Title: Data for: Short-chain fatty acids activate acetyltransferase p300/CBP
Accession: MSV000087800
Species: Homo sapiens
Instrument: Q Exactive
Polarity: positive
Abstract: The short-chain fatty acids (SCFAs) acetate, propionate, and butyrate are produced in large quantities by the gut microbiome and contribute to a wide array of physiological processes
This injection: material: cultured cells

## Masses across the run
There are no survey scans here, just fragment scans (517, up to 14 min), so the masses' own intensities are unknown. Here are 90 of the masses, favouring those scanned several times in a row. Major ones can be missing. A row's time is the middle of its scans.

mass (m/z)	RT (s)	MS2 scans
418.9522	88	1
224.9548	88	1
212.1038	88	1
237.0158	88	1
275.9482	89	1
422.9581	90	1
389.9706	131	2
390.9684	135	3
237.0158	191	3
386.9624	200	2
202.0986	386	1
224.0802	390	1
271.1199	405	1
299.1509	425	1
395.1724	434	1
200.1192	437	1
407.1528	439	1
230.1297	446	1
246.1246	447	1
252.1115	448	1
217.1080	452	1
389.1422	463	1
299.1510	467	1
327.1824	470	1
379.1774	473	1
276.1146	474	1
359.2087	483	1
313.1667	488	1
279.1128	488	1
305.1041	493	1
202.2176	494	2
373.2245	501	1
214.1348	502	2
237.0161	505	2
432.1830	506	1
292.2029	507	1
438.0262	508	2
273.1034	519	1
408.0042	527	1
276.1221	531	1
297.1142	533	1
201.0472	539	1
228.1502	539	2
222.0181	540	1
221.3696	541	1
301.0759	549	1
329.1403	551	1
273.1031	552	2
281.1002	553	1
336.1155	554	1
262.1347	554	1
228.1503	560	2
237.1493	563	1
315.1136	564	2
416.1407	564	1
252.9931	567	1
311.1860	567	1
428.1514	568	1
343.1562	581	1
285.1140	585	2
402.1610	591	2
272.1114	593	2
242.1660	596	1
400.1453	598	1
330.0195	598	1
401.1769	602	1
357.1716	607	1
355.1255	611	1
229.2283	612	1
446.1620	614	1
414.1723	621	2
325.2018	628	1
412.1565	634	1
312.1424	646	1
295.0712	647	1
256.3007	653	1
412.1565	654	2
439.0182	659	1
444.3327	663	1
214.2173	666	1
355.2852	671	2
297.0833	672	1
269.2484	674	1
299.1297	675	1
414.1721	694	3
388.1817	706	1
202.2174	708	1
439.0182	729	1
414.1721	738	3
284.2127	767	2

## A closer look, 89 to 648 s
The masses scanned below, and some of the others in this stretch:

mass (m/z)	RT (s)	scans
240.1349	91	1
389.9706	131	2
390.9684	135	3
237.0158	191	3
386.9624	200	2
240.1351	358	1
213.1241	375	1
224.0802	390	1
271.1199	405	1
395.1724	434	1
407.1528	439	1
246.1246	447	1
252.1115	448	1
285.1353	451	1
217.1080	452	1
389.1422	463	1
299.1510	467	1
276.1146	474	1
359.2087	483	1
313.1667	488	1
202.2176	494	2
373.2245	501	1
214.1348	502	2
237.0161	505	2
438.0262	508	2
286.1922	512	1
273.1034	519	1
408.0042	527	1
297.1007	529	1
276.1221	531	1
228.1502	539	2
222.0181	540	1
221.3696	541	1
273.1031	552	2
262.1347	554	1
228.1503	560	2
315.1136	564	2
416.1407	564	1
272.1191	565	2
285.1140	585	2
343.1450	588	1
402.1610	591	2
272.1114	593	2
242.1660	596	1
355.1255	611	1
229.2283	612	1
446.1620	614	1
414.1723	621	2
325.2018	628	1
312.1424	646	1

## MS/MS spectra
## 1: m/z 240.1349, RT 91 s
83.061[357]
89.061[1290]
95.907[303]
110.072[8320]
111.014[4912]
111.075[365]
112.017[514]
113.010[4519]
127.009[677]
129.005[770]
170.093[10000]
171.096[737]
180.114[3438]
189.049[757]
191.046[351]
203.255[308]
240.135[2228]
Tentative composition C11H18N3O3+. This ion alone may not settle the call. Estimated probability 0.72.
Assigned peaks: 110.072 = C5H8N3+; 170.093 = C7H12N3O2+; 180.114 = C9H14N3O+; 240.135 = C11H18N3O3+ precursor

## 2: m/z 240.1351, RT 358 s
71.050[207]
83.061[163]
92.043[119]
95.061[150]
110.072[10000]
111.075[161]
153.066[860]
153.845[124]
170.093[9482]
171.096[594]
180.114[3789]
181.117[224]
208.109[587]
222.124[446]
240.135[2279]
[M+H]+ of C11H17N3O3; a weak lead is methyl 2-(butanoylamino)-3-(1H-imidazol-5-yl)propanoate, CCCC(=O)NC(Cc1cnc[nH]1)C(=O)OC or something close to it. Estimated probability 0.52.
Ranked candidates for C11H17N3O3 [M+H]+: methyl 2-(butanoylamino)-3-(1H-imidazol-5-yl)propanoate, CCCC(=O)NC(Cc1cnc[nH]1)C(=O)OC: 32%; not listed: 68%
Assigned peaks: 110.072 = C5H8N3+; 153.066 = C7H9N2O2+; 170.093 = C7H12N3O2+; 180.114 = C9H14N3O+; 208.109 = C10H14N3O2+; 222.124 = C11H16N3O2+; 240.135 = C11H18N3O3+ precursor

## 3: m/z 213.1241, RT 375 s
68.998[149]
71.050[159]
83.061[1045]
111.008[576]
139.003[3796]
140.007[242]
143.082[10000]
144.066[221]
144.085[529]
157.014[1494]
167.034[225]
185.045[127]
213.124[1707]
Ion C10H17N2O3+, likely [M+H]+ of C10H16N2O3; structure open. Estimated probability 0.75.
Assigned peaks: 83.061 = C4H7N2+; 111.008 = C5H3O3+; 143.082 = C6H11N2O2+; 213.124 = C10H17N2O3+ precursor

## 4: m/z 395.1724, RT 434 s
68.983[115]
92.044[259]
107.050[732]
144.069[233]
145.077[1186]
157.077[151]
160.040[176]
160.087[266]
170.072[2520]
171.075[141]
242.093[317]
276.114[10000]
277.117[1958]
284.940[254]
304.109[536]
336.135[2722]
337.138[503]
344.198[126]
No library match. Formula: undetermined. Small ions: 170.072 C10H8N3+, 145.077 C9H9N2+, 107.050 C7H7O+.

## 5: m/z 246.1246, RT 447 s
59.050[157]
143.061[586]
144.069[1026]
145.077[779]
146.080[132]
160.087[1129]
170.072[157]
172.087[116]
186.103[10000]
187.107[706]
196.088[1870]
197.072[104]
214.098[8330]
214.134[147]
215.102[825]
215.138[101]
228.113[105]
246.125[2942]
Ion C13H16N3O2+, likely [M+H]+ of C13H15N3O2; structure open. Estimated probability 1.00.
Ranked candidates for C13H15N3O2 [M+H]+: COC(C)C(=O)NNc1ccc2ccccc2n1 (in silico): 8%; COC(C)C(=O)NNC=C1C=Nc2ccccc21 (in silico): 4%; not listed: 88%
Assigned peaks: 143.061 = C9H7N2+; 144.069 = C9H8N2+•; 145.077 = C9H9N2+; 160.087 = C9H10N3+; 186.103 = C11H12N3+; 196.088 = C12H10N3+; 214.098 = C12H12N3O+; 246.125 = C13H16N3O2+ precursor

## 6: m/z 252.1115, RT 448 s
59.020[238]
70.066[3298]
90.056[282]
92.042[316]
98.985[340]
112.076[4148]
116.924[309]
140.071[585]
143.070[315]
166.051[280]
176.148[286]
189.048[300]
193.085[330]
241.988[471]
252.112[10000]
Ion C13H15N3NaO+, likely [M+Na]+ of C13H15N3O; structure open. This ion alone may not settle the call. Estimated probability 0.92.
Assigned peaks: 70.066 = C4H8N+; 112.076 = C6H10NO+; 252.112 = C13H15N3NaO+ precursor

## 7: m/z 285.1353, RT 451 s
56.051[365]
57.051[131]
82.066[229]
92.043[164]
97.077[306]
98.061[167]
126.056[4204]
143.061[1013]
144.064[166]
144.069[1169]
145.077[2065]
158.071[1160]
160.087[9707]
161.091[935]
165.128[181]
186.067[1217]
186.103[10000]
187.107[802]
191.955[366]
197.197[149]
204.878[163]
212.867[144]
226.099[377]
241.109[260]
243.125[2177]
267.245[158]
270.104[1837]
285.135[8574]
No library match. Candidate ion formulas, none certain: C15H17N4O2+, score 0.39. Losses from the precursor: C2H2O to 243.125. Small ions: 160.087 C9H10N3+, 158.071 C9H8N3+, 145.077 C9H9N2+, 143.061 C9H7N2+, 126.056 C6H8NO2+.

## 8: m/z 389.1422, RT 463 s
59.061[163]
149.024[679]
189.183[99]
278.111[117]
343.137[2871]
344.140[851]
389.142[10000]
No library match. Formula: undetermined. Losses from the precursor: CH2O2 to 343.137. Small ions: 149.024 C8H5O3+.

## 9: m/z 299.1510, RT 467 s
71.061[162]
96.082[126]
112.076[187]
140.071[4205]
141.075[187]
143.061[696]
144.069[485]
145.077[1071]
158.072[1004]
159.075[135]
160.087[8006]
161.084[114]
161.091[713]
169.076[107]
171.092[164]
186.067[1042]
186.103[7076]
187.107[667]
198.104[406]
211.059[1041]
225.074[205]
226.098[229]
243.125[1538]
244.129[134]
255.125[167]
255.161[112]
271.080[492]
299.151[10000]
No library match. Candidate ion formulas, none certain: C16H19N4O2+, score 0.80. The first would be C16H18N4O2 as [M+H]+. Assuming C16H19N4O2+: peaks explained: 243.125 C13H15N4O+, 198.104 C12H12N3+, 186.103 C11H12N3+, 186.067 C10H8N3O+, 160.087 C9H10N3+, 158.072 C9H8N3+, 145.077 C9H9N2+, 143.061 C9H7N2+, 140.071 C7H10NO2+.

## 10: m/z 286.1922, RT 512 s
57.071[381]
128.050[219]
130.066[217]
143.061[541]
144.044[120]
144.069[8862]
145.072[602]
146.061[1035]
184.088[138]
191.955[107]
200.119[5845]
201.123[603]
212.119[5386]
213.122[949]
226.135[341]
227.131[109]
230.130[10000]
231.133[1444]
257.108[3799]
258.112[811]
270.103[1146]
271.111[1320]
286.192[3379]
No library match. Candidate ion formulas, none certain: C17H24N3O+, score 0.40. Losses from the precursor: C4H8 to 230.130. Small ions: 143.061 C9H7N2+.

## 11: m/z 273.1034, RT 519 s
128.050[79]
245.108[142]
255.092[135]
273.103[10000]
Ion C18H13N2O+, likely [M+H]+ of C18H12N2O; structure open. Estimated probability 0.98.
Ranked candidates for C18H12N2O [M+H]+: 3-(quinolin-2-ylmethylidene)-1H-indol-2-one, O=C1Nc2ccccc2C1=Cc1ccc2ccccc2n1: 21%; 2-quinolin-2-ylquinolin-3-ol, Oc1cc2ccccc2nc1-c1ccc2ccccc2n1: 4%; not listed: 75%
Assigned peaks: 128.050 = C9H6N+; 245.108 = C17H13N2+; 255.092 = C18H11N2+; 273.103 = C18H13N2O+ precursor

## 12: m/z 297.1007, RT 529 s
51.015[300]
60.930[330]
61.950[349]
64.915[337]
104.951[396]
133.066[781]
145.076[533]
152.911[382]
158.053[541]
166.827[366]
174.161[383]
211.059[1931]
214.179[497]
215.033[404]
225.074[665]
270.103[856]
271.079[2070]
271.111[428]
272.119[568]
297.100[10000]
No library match. Formula: undetermined. Small ions: 145.076 C9H9N2+.

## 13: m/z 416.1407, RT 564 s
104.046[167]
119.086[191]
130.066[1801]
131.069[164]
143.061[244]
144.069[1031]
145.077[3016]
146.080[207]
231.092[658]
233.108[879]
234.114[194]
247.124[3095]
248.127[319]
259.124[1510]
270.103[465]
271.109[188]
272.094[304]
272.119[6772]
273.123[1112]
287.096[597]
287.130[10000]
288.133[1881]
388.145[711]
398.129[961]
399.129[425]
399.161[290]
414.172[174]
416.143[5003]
Ion C17H16F2N9O2+; neutral C17H15F2N9O2, RDBE 14; structure open.
Assigned peaks: 130.066 = C9H8N+; 145.077 = C9H9N2+; 287.096 = C14H12FN4O2+; 287.130 = C13H14FN7+•; 388.145 = C16H16F2N9O+; 398.129 = C17H14F2N9O+; 416.143 = C17H16F2N9O2+ precursor

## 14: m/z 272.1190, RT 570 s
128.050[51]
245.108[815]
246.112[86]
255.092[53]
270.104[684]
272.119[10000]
Composition C18H14N3+; not identified further. Estimated probability 0.99.
Assigned peaks: 128.050 = C9H6N+; 245.108 = C17H13N2+; 255.092 = C18H11N2+; 272.119 = C18H14N3+ precursor

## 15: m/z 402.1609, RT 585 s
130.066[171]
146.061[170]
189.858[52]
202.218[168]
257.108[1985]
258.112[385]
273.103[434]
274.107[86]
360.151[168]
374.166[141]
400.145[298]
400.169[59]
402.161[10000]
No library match. Formula: undetermined. Small ions: 130.066 C9H8N+.

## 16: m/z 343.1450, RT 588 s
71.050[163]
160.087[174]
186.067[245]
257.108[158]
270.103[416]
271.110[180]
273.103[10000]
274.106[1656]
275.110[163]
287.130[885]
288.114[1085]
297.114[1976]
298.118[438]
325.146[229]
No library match. Candidate ion formulas, none certain: C13H29O6P2+, score 0.10.

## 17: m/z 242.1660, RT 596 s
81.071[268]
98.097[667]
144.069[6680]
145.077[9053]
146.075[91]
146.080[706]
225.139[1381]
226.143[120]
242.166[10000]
Ion C15H20N3+, likely [M+H]+ of C15H19N3; structure open. Estimated probability 0.99.
Assigned peaks: 98.097 = C6H12N+; 144.069 = C9H8N2+•; 145.077 = C9H9N2+; 225.139 = C15H17N2+; 242.166 = C15H20N3+ precursor

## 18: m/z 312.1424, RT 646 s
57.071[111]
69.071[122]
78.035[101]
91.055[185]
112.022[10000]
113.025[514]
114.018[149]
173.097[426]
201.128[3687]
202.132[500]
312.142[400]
Tentative composition C19H22NOS+. Estimated probability 0.52.
Assigned peaks: 112.022 = C5H6NS+; 173.097 = C12H13O+; 201.128 = C14H17O+; 312.142 = C19H22NOS+ precursor

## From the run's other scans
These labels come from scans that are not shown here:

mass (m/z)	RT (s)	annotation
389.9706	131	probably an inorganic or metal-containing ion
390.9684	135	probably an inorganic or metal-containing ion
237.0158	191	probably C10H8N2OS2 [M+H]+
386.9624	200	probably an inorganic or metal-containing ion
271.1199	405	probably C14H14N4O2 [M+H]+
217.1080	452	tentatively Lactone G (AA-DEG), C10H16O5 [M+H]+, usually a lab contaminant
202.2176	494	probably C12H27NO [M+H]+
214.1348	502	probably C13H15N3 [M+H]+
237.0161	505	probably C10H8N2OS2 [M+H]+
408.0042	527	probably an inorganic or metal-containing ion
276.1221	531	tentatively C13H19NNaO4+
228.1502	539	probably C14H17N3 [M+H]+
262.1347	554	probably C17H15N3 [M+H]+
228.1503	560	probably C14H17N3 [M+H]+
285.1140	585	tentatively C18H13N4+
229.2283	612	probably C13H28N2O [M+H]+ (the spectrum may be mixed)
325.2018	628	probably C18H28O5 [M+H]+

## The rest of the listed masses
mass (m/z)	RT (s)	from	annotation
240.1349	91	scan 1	tentatively C11H18N3O3+
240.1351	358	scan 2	tentatively methyl 2-(butanoylamino)-3-(1H-imidazol-5-yl)propanoate or an isomer, C11H17N3O3 [M+H]+
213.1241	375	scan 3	probably C10H16N2O3 [M+H]+
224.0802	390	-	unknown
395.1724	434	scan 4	unknown
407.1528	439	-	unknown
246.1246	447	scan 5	probably C13H15N3O2 [M+H]+
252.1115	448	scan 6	probably C13H15N3O [M+Na]+
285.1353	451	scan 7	unknown
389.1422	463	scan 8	unknown
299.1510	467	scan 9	unknown
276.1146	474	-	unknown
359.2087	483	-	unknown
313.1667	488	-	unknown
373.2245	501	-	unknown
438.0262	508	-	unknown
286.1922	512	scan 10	unknown
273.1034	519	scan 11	probably C18H12N2O [M+H]+
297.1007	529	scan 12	unknown
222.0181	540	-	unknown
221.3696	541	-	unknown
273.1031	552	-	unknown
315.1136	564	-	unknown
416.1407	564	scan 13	C17H16F2N9O2+
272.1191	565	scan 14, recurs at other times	C18H14N3+ (perhaps background, or a peak's tail)
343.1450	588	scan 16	unknown
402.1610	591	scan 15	unknown
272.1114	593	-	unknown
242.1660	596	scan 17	probably C15H19N3 [M+H]+
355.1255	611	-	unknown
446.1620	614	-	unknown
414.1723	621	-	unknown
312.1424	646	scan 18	tentatively C19H22NOS+